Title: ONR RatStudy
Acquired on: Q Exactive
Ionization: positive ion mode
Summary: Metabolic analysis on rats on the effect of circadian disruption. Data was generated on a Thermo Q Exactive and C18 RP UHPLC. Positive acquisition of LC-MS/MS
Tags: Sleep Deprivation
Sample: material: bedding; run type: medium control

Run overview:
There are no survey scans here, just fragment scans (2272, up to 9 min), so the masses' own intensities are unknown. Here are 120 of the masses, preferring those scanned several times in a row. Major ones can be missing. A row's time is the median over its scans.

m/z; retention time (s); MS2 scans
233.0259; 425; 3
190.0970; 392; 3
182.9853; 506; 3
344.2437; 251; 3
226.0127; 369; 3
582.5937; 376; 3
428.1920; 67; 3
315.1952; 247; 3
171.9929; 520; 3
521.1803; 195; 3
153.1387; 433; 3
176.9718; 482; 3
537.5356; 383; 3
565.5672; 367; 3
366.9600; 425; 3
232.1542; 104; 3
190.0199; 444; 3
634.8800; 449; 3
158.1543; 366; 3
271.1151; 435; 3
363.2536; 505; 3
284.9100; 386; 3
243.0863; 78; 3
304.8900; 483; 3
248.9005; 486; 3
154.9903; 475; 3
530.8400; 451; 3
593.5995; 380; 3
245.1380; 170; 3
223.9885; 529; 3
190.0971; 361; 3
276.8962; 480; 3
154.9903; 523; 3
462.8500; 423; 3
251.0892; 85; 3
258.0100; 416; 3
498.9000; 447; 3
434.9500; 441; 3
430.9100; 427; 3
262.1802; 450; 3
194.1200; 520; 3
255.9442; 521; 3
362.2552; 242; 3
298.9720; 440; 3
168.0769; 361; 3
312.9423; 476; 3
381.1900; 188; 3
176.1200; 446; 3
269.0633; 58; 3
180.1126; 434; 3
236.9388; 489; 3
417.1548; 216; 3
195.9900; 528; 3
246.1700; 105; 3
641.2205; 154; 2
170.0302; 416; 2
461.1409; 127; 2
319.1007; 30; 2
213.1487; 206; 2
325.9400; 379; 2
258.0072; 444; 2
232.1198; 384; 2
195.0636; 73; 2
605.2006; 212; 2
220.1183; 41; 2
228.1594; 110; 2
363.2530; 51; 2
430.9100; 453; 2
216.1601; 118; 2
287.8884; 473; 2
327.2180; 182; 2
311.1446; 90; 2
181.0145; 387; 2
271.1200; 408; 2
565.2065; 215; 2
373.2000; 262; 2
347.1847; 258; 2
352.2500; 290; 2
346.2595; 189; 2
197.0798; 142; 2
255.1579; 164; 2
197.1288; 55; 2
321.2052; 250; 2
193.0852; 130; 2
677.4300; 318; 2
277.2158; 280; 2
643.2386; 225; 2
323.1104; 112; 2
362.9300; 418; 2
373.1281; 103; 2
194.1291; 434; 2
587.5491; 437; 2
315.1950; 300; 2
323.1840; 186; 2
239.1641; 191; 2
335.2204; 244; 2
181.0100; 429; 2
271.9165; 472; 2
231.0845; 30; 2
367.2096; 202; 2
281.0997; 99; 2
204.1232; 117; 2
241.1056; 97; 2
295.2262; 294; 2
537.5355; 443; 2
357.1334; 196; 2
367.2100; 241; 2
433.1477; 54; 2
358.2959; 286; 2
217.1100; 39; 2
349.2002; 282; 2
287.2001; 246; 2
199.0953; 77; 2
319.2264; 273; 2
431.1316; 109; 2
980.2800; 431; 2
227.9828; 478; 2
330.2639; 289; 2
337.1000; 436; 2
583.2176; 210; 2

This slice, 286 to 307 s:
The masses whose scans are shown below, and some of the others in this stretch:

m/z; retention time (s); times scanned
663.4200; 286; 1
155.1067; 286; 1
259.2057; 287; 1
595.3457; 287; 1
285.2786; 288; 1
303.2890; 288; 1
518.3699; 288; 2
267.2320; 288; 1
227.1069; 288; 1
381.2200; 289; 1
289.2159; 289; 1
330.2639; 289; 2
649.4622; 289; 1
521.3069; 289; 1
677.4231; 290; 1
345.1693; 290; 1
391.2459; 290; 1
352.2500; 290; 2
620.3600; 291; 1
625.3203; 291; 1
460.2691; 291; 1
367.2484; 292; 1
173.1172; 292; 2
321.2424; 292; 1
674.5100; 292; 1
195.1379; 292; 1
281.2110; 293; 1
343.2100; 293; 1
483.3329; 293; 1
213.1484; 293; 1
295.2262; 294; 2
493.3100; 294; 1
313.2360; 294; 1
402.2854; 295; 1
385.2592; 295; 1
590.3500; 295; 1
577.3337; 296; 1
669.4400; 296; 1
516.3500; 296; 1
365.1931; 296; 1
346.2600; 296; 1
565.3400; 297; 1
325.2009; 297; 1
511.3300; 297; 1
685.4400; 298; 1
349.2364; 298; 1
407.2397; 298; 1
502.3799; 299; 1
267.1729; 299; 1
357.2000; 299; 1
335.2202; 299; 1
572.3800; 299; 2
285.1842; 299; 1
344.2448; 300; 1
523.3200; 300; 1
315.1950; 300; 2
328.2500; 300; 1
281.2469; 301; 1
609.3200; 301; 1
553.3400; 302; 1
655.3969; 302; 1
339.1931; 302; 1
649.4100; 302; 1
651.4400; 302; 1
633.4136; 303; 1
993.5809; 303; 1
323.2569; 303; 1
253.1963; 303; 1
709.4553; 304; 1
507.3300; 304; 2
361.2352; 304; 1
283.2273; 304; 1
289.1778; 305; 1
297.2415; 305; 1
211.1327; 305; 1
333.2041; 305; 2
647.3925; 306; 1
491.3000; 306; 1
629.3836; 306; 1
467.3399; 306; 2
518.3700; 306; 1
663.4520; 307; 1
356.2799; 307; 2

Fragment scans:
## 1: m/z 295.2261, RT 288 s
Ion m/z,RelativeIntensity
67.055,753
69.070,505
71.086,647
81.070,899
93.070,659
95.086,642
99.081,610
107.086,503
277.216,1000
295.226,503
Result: Ion formula C18H31O3+; adduct and structure open. (p = 1.00).
Peak assignments: m/z 67.055 C5H7+; m/z 69.070 C5H9+; m/z 71.086 C5H11+; m/z 81.070 C6H9+; m/z 93.070 C7H9+; m/z 95.086 C7H11+; m/z 99.081 C6H11O+; m/z 107.086 C8H11+; m/z 277.216 C18H29O2+; m/z 295.226 precursor

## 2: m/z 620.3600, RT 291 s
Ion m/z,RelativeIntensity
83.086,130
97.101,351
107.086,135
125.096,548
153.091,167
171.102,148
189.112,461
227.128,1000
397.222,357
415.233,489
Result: Best ion formula, uncertain: C30H54NO12+.
Peak assignments: m/z 83.086 C6H11+; m/z 97.101 C7H13+; m/z 107.086 C8H11+; m/z 125.096 C8H13O+; m/z 153.091 C9H13O2+; m/z 171.102 C9H15O3+; m/z 189.112 C9H17O4+; m/z 227.128 C12H19O4+; m/z 397.222 C21H33O7+; m/z 415.233 C21H35O8+

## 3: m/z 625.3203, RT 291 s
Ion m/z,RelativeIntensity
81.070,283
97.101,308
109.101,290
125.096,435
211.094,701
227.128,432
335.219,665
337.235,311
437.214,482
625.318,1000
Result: Best ion formula, uncertain: C30H50NaO12+.
Peak assignments: m/z 81.070 C6H9+; m/z 97.101 C7H13+; m/z 109.101 C8H13+; m/z 125.096 C8H13O+; m/z 211.094 C9H16NaO4+; m/z 227.128 C12H19O4+; m/z 335.219 C18H32NaO4+; m/z 337.235 C18H34NaO4+; m/z 437.214 C21H34NaO8+; m/z 625.318 precursor

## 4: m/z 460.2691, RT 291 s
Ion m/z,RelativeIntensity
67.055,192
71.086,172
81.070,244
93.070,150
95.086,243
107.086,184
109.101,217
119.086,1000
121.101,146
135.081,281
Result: Best ion formula, uncertain: C26H38NO6+. (p = 0.57).
Peak assignments: m/z 67.055 C5H7+; m/z 71.086 C5H11+; m/z 81.070 C6H9+; m/z 93.070 C7H9+; m/z 95.086 C7H11+; m/z 107.086 C8H11+; m/z 109.101 C8H13+; m/z 119.086 C9H11+; m/z 121.101 C9H13+; m/z 135.081 C9H11O+
Candidates for C26H37NO6 [M+H]+, with the chance of each: 10% Militarinone A, CCC(C)CC(C)C=C(C)C=CC=CC(=O)c1c(O)c(C2(O)CCC(O)CC2)cn(O)c1=O; 90% other

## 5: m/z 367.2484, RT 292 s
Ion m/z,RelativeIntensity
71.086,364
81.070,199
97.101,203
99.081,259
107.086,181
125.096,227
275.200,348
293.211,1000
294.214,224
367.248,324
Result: Ion formula C21H35O5+; adduct and structure open. (p = 0.96).
Peak assignments: m/z 71.086 C5H11+; m/z 81.070 C6H9+; m/z 97.101 C7H13+; m/z 99.081 C6H11O+; m/z 107.086 C8H11+; m/z 125.096 C8H13O+; m/z 275.200 C18H27O2+; m/z 293.211 C18H29O3+; m/z 367.248 precursor

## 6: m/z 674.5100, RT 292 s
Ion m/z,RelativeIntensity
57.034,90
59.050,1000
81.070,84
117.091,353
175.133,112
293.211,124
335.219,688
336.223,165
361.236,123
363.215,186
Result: Small ions: 81.070 C6H9+, 59.050 C3H7O+, 57.034 C3H5O+.

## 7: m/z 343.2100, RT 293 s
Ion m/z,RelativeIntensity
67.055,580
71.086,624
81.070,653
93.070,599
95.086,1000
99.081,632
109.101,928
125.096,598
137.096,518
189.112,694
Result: Likely formula C18H30O6 ([M+H]+, ion C18H31O6+). (p = 0.85).
Peak assignments: m/z 67.055 C5H7+; m/z 71.086 C5H11+; m/z 81.070 C6H9+; m/z 93.070 C7H9+; m/z 95.086 C7H11+; m/z 99.081 C6H11O+; m/z 109.101 C8H13+; m/z 125.096 C8H13O+; m/z 137.096 C9H13O+; m/z 189.112 C9H17O4+

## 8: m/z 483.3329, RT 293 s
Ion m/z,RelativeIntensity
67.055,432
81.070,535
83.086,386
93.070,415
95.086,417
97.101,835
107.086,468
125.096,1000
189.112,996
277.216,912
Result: Small ions: 107.086 C8H11+, 97.101 C7H13+, 95.086 C7H11+, 93.070 C7H9+, 83.086 C6H11+, 81.070 C6H9+, 67.055 C5H7+. Tentative formulas, best first: C27H47O7+, score 0.36. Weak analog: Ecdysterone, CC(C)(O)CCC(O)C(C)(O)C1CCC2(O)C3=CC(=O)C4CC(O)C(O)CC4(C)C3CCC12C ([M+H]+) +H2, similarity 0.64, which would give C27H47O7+.

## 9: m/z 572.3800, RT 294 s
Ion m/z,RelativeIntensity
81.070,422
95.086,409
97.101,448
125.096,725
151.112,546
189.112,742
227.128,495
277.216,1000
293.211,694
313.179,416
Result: Small ions: 97.101 C7H13+, 95.086 C7H11+, 81.070 C6H9+. Tentative formulas, best first: C30H54NO9+, score 0.40.

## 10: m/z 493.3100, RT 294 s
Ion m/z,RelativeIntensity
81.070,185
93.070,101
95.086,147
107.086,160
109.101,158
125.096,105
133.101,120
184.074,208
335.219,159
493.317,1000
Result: Small ions: 133.101 C10H13+, 109.101 C8H13+, 107.086 C8H11+, 95.086 C7H11+, 93.070 C7H9+, 81.070 C6H9+.

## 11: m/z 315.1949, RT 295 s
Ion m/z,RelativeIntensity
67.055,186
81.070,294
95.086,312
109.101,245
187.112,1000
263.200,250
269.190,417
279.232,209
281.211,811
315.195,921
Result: [M+H]+ of C20H26O3; best candidate, uncertain: CC(C)c1ccc2c(c1)C(=O)CC1C(C)(C(=O)O)CCCC21C. (p = 0.52).
Peak assignments: m/z 67.055 C5H7+; m/z 81.070 C6H9+; m/z 95.086 C7H11+; m/z 109.101 C8H13+; m/z 187.112 C13H15O+; m/z 269.190 C19H25O+; m/z 315.195 precursor
Candidates for C20H26O3 [M+H]+, with the chance of each: 52% CC(C)c1ccc2c(c1)C(=O)CC1C(C)(C(=O)O)CCCC21C; 11% CC(C)c1ccc2c(c1)C(=O)CC1C(C)(OC=O)CCCC21C; 4% CC(C)c1ccc2c(c1)C(=O)CC1(C)C(C(=O)O)CCCC21C; 33% other

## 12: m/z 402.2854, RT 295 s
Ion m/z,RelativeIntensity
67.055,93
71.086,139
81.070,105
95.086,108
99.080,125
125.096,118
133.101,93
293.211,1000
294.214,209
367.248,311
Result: Tentatively the lipid MG 18:3;O2 (C21H36O6, [M+NH4]+). (p = 0.51).
Peak assignments: m/z 67.055 C5H7+; m/z 71.086 C5H11+; m/z 81.070 C6H9+; m/z 95.086 C7H11+; m/z 99.080 C6H11O+; m/z 125.096 C8H13O+; m/z 133.101 C10H13+; m/z 293.211 C18H29O3+; m/z 367.248 C21H35O5+

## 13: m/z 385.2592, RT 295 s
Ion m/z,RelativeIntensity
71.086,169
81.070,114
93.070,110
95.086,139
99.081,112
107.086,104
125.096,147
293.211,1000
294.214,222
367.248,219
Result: Comes out with scan 12, and the two masses fit one molecule, C21H36O6, as [M+NH4]+ there and [M+H]+ here. Tentatively the lipid MG 18:3;O2 (C21H36O6, [M+H]+). (p = 0.58).
Peak assignments: m/z 71.086 C5H11+; m/z 81.070 C6H9+; m/z 93.070 C7H9+; m/z 95.086 C7H11+; m/z 99.081 C6H11O+; m/z 107.086 C8H11+; m/z 125.096 C8H13O+; m/z 293.211 C18H29O3+; m/z 367.248 C21H35O5+

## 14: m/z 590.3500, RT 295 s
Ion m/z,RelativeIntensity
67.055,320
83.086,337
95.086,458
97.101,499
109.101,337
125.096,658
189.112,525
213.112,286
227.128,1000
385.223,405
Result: Small ions: 109.101 C8H13+, 97.101 C7H13+, 95.086 C7H11+, 83.086 C6H11+, 67.055 C5H7+. Tentative formulas, best first: C29H52NO11+, score 0.11.

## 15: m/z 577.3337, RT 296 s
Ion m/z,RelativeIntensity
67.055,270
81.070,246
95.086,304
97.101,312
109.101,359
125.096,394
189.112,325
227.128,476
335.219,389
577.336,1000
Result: Small ions: 109.101 C8H13+, 97.101 C7H13+, 95.086 C7H11+, 81.070 C6H9+, 67.055 C5H7+. Tentative formulas, best first: C30H50NaO9+, score 0.14.

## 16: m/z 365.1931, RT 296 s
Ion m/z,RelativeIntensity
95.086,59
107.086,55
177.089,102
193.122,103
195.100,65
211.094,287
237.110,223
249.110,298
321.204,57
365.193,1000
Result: Comes out with scan 7, and the two masses fit one molecule, C18H30O6, as [M+H]+ there and [M+Na]+ here. That would make the ion C18H30NaO6+.
Peak assignments: m/z 95.086 C7H11+; m/z 107.086 C8H11+; m/z 177.089 C9H14NaO2+; m/z 193.122 C12H17O2+; m/z 195.100 C9H16NaO3+; m/z 211.094 C9H16NaO4+; m/z 237.110 C11H18NaO4+; m/z 249.110 C12H18NaO4+; m/z 321.204 C17H30NaO4+; m/z 365.193 precursor

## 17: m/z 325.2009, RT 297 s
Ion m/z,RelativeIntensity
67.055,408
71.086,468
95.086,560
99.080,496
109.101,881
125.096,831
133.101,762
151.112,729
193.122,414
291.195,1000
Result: Best ion formula, uncertain: C18H29O5+. This ion alone may not settle the call. (p = 0.77).
Peak assignments: m/z 67.055 C5H7+; m/z 71.086 C5H11+; m/z 95.086 C7H11+; m/z 99.080 C6H11O+; m/z 109.101 C8H13+; m/z 125.096 C8H13O+; m/z 133.101 C10H13+; m/z 151.112 C10H15O+; m/z 193.122 C12H17O2+

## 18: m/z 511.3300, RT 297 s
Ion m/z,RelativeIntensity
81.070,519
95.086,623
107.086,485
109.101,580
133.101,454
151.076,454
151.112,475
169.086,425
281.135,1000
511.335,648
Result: Small ions: 133.101 C10H13+, 109.101 C8H13+, 107.086 C8H11+, 95.086 C7H11+, 81.070 C6H9+.

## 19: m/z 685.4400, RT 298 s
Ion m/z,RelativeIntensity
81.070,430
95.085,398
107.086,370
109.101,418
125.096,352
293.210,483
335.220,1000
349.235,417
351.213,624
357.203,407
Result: Small ions: 109.101 C8H13+, 107.086 C8H11+, 95.085 C7H11+, 81.070 C6H9+.

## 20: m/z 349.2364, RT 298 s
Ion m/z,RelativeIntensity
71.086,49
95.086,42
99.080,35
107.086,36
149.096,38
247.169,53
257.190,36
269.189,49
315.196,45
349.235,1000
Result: Likely formula C21H32O4 ([M+H]+, ion C21H33O4+). This scan alone may not settle the call. (p = 0.76).
Peak assignments: m/z 71.086 C5H11+; m/z 95.086 C7H11+; m/z 99.080 C6H11O+; m/z 107.086 C8H11+; m/z 149.096 C10H13O+; m/z 247.169 C16H23O2+; m/z 257.190 C18H25O+; m/z 269.189 C19H25O+; m/z 315.196 C20H27O3+; m/z 349.235 precursor

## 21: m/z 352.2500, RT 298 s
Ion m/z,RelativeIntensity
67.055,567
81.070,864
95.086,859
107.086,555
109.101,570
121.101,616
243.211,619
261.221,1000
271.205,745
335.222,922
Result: Tentative formulas, best first: C20H34NO4+, score 0.55. The first would be C20H30O4 as [M+NH4]+. Assuming C20H34NO4+: fragments: 335.222 C20H31O4+, 271.205 C19H27O+, 261.221 C18H29O+, 243.211 C18H27+, 121.101 C9H13+, 109.101 C8H13+, 107.086 C8H11+, 95.086 C7H11+, 81.070 C6H9+, 67.055 C5H7+.

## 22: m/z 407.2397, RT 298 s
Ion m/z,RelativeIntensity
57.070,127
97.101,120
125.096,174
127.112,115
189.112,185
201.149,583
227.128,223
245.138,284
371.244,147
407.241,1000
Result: Comes out with scan 12, and the two masses fit one molecule, C21H36O6, as [M+NH4]+ there and [M+Na]+ here. Going by this scan only: Small ions: 97.101 C7H13+, 57.070 C4H9+. Tentative formulas, best first: C21H36NaO6+, score 0.14.

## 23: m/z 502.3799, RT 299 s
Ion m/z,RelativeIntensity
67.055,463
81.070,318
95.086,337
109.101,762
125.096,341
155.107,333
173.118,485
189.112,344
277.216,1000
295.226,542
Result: Small ions: 109.101 C8H13+, 95.086 C7H11+, 81.070 C6H9+, 67.055 C5H7+.

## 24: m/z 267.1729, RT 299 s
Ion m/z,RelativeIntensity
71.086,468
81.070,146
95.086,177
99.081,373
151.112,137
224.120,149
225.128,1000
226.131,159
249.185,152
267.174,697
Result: Best ion formula, uncertain: C19H23O+. (p = 0.60).
Peak assignments: m/z 71.086 C5H11+; m/z 81.070 C6H9+; m/z 95.086 C7H11+; m/z 99.081 C6H11O+; m/z 151.112 C10H15O+; m/z 224.120 C16H16O+•; m/z 225.128 C16H17O+; m/z 267.174 precursor

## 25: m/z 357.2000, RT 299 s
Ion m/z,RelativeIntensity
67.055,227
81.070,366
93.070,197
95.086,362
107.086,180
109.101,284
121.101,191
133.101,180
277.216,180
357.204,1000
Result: Small ions: 133.101 C10H13+, 121.101 C9H13+, 109.101 C8H13+, 107.086 C8H11+, 95.086 C7H11+, 93.070 C7H9+, 81.070 C6H9+, 67.055 C5H7+. Tentative formulas, best first: C21H29N2OS+, score 0.12.

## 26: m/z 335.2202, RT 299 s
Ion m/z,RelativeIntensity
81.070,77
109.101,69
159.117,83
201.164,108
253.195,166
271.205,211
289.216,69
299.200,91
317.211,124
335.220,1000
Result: Best ion formula, uncertain: C18H32NaO4+. This ion alone may not settle the call. (p = 0.78).
Peak assignments: m/z 81.070 C6H9+; m/z 109.101 C8H13+; m/z 159.117 C12H15+; m/z 201.164 C15H21+; m/z 289.216 C17H30NaO2+; m/z 317.211 C18H30NaO3+; m/z 335.220 precursor

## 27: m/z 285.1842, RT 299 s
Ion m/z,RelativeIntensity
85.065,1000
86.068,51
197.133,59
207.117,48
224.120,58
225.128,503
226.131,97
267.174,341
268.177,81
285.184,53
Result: Ion formula C19H25O2+; adduct and structure open. (p = 1.00).
Peak assignments: m/z 85.065 C5H9O+; m/z 197.133 C15H17+; m/z 207.117 C16H15+; m/z 225.128 C16H17O+; m/z 267.174 C19H23O+; m/z 285.184 precursor

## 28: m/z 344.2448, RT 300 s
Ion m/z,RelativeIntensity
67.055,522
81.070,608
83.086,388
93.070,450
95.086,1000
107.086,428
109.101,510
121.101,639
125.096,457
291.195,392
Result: Likely formula C18H30O5 ([M+NH4]+, ion C18H34NO5+). (p = 0.92).
Peak assignments: m/z 67.055 C5H7+; m/z 81.070 C6H9+; m/z 83.086 C6H11+; m/z 93.070 C7H9+; m/z 95.086 C7H11+; m/z 107.086 C8H11+; m/z 109.101 C8H13+; m/z 121.101 C9H13+; m/z 125.096 C8H13O+; m/z 291.195 C18H27O3+

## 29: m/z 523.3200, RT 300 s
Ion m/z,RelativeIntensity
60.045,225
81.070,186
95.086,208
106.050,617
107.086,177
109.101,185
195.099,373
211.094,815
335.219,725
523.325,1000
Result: Likely formula C27H48O8 ([M+Na]+, ion C27H48NaO8+). (p = 0.73).
Peak assignments: m/z 81.070 C6H9+; m/z 95.086 C7H11+; m/z 107.086 C8H11+; m/z 109.101 C8H13+; m/z 195.099 C9H16NaO3+; m/z 211.094 C9H16NaO4+; m/z 335.219 C18H32NaO4+; m/z 523.325 precursor

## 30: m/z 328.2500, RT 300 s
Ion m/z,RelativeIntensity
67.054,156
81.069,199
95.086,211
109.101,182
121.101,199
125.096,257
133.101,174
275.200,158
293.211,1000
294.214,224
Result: Likely formula C18H30O4 ([M+NH4]+, ion C18H34NO4+). (p = 0.95).
Peak assignments: m/z 67.054 C5H7+; m/z 81.069 C6H9+; m/z 95.086 C7H11+; m/z 109.101 C8H13+; m/z 121.101 C9H13+; m/z 125.096 C8H13O+; m/z 133.101 C10H13+; m/z 275.200 C18H27O2+; m/z 293.211 C18H29O3+

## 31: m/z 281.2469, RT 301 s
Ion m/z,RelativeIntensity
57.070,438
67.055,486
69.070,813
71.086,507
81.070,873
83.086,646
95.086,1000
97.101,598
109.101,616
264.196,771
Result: Ion formula C18H33O2+; adduct and structure open. (p = 1.00). Class: Fatty Acyls.
Peak assignments: m/z 57.070 C4H9+; m/z 67.055 C5H7+; m/z 69.070 C5H9+; m/z 71.086 C5H11+; m/z 81.070 C6H9+; m/z 83.086 C6H11+; m/z 95.086 C7H11+; m/z 97.101 C7H13+; m/z 109.101 C8H13+

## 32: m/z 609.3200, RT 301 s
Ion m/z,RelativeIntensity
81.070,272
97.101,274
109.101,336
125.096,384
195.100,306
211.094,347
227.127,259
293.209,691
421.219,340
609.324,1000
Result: Best ion formula, uncertain: C30H50NaO11+.
Peak assignments: m/z 81.070 C6H9+; m/z 97.101 C7H13+; m/z 109.101 C8H13+; m/z 125.096 C8H13O+; m/z 195.100 C9H16NaO3+; m/z 211.094 C9H16NaO4+; m/z 227.127 C12H19O4+; m/z 293.209 C16H30NaO3+; m/z 421.219 C21H34NaO7+; m/z 609.324 precursor

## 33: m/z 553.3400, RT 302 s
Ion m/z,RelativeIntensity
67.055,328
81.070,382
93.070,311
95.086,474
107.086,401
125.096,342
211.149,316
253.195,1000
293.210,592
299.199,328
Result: Small ions: 107.086 C8H11+, 95.086 C7H11+, 93.070 C7H9+, 81.070 C6H9+, 67.055 C5H7+. Tentative formulas, best first: C30H49O9+, score 0.16; C29H50N2O6P+, score 0.08.

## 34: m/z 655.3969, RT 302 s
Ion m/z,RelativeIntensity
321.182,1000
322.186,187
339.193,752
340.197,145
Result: Best ion formula, uncertain: C40H56NaO6+. (p = 0.75).
Peak assignments: m/z 321.182 C20H26NaO2+; m/z 339.193 C20H28NaO3+

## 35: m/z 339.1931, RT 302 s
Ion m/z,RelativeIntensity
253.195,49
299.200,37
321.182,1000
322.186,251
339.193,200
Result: Likely formula C20H28O3 ([M+Na]+, ion C20H28NaO3+). (p = 0.92).
Peak assignments: m/z 253.195 C19H25+; m/z 321.182 C20H26NaO2+; m/z 339.193 precursor
Candidates for C20H28O3 [M+Na]+, with the chance of each: 47% CC(C)(O)c1ccc2c(c1)CCC1C(C)(C(=O)O)CCCC21C; 10% CC(C)c1ccc2c(c1)C(O)CC1C(C)(C(=O)O)CCCC21C; 43% other

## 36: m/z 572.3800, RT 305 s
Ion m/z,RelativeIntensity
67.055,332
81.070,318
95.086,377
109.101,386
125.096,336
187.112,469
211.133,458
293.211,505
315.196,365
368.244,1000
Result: Best ion formula, uncertain: C30H54NO9+. The call may need more than this one scan. (p = 0.54).
Peak assignments: m/z 67.055 C5H7+; m/z 81.070 C6H9+; m/z 95.086 C7H11+; m/z 109.101 C8H13+; m/z 125.096 C8H13O+; m/z 187.112 C13H15O+; m/z 211.133 C12H19O3+; m/z 293.211 C18H29O3+; m/z 368.244 C20H34NO5+

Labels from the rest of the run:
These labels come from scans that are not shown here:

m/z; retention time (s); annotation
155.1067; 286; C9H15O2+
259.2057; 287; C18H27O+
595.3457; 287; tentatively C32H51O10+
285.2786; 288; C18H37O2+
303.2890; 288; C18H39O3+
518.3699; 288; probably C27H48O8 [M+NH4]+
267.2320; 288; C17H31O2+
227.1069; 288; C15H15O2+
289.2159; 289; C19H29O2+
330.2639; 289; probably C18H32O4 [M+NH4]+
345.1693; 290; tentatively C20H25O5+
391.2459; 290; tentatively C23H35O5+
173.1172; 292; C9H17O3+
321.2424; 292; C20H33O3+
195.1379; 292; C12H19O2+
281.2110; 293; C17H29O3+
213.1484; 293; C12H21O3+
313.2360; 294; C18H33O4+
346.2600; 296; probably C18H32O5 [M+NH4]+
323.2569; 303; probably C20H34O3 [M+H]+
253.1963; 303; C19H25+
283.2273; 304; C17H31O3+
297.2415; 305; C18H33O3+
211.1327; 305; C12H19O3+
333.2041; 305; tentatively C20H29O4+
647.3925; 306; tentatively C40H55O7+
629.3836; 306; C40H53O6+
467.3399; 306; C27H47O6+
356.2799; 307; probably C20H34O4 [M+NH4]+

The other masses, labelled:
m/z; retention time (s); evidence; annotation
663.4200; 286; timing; probably [2M+K]+ of the molecule that gives 330.2639 (C18H32O4)
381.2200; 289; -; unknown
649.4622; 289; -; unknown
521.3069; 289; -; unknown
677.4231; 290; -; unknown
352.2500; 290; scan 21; unknown
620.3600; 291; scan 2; tentatively C30H54NO12+
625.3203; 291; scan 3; tentatively C30H50NaO12+
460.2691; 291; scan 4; tentatively C26H38NO6+
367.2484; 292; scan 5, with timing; probably [M+H-H2O]+ of the molecule that gives 385.2592 (tentatively MG 18:3;O2)
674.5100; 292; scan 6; unknown
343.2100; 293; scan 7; probably C18H30O6 [M+H]+
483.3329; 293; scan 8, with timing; probably [M+H-H2O]+ of the molecule that gives 518.3699 (C27H48O8)
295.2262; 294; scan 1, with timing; probably [M+H-H2O]+ of the molecule that gives 330.2639 (C18H32O4)
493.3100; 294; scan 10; unknown
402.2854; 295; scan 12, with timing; probably [M+NH4]+ of the molecule that gives 385.2592 (tentatively MG 18:3;O2)
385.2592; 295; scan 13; tentatively MG 18:3;O2, C21H36O6 [M+H]+
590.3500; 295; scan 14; unknown
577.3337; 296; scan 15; unknown
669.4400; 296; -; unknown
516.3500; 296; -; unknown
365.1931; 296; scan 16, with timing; probably [M+Na]+ of the molecule that gives 343.2100 (C18H30O6)
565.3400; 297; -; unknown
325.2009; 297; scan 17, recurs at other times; tentatively C18H29O5+ (perhaps background, or a peak's tail)
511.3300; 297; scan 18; unknown
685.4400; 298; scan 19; unknown
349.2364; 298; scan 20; probably C21H32O4 [M+H]+
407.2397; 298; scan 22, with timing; probably [M+Na]+ of the molecule that gives 385.2592 (tentatively MG 18:3;O2)
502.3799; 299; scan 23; unknown
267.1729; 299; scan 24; tentatively C19H23O+
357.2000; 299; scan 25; unknown
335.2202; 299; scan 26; tentatively C18H32NaO4+
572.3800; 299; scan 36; tentatively C30H54NO9+
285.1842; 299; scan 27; C19H25O2+
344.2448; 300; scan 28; probably C18H30O5 [M+NH4]+
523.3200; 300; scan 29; probably C27H48O8 [M+Na]+
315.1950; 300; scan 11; tentatively CC(C)c1ccc2c(c1)C(=O)CC1C(C)(C(=O)O)CCCC21C, C20H26O3 [M+H]+
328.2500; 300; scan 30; probably C18H30O4 [M+NH4]+
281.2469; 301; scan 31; C18H33O2+
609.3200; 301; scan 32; tentatively C30H50NaO11+
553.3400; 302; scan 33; unknown
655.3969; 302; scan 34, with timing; probably [2M+Na]+ of the molecule that gives 339.1931 (C20H28O3)
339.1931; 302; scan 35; probably C20H28O3 [M+Na]+
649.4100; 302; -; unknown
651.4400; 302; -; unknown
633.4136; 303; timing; probably [2M+H]+ of the molecule that gives 339.1931 (C20H28O3)
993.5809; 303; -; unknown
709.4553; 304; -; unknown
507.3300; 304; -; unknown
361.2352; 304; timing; probably [M+Na]+ of the molecule that gives 356.2799 (C20H34O4)
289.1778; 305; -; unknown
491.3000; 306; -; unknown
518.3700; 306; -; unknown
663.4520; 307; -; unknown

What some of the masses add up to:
- At 288 s, 2 masses probably come from one molecule, C27H48O8: 518.3699 [M+NH4]+ and 483.3329 [M+H-H2O]+.
- At 289 s, 3 masses probably come from one molecule, C18H32O4: 330.2639 [M+NH4]+, 295.2262 [M+H-H2O]+ and 663.4200 [2M+K]+.
- At 293 s, 2 masses probably come from one molecule, C18H30O6: 343.2100 [M+H]+ and 365.1931 [M+Na]+.
- At 295 s, 4 masses probably come from one molecule, tentatively MG 18:3;O2 (C21H36O6): 385.2592 [M+H]+, 407.2397 [M+Na]+, 402.2854 [M+NH4]+ and 367.2484 [M+H-H2O]+.
- At 302 s, 3 masses probably come from one molecule, C20H28O3: 339.1931 [M+Na]+, 633.4136 [2M+H]+ and 655.3969 [2M+Na]+.
- At 307 s, 2 masses probably come from one molecule, C20H34O4: 356.2799 [M+NH4]+ and 361.2352 [M+Na]+.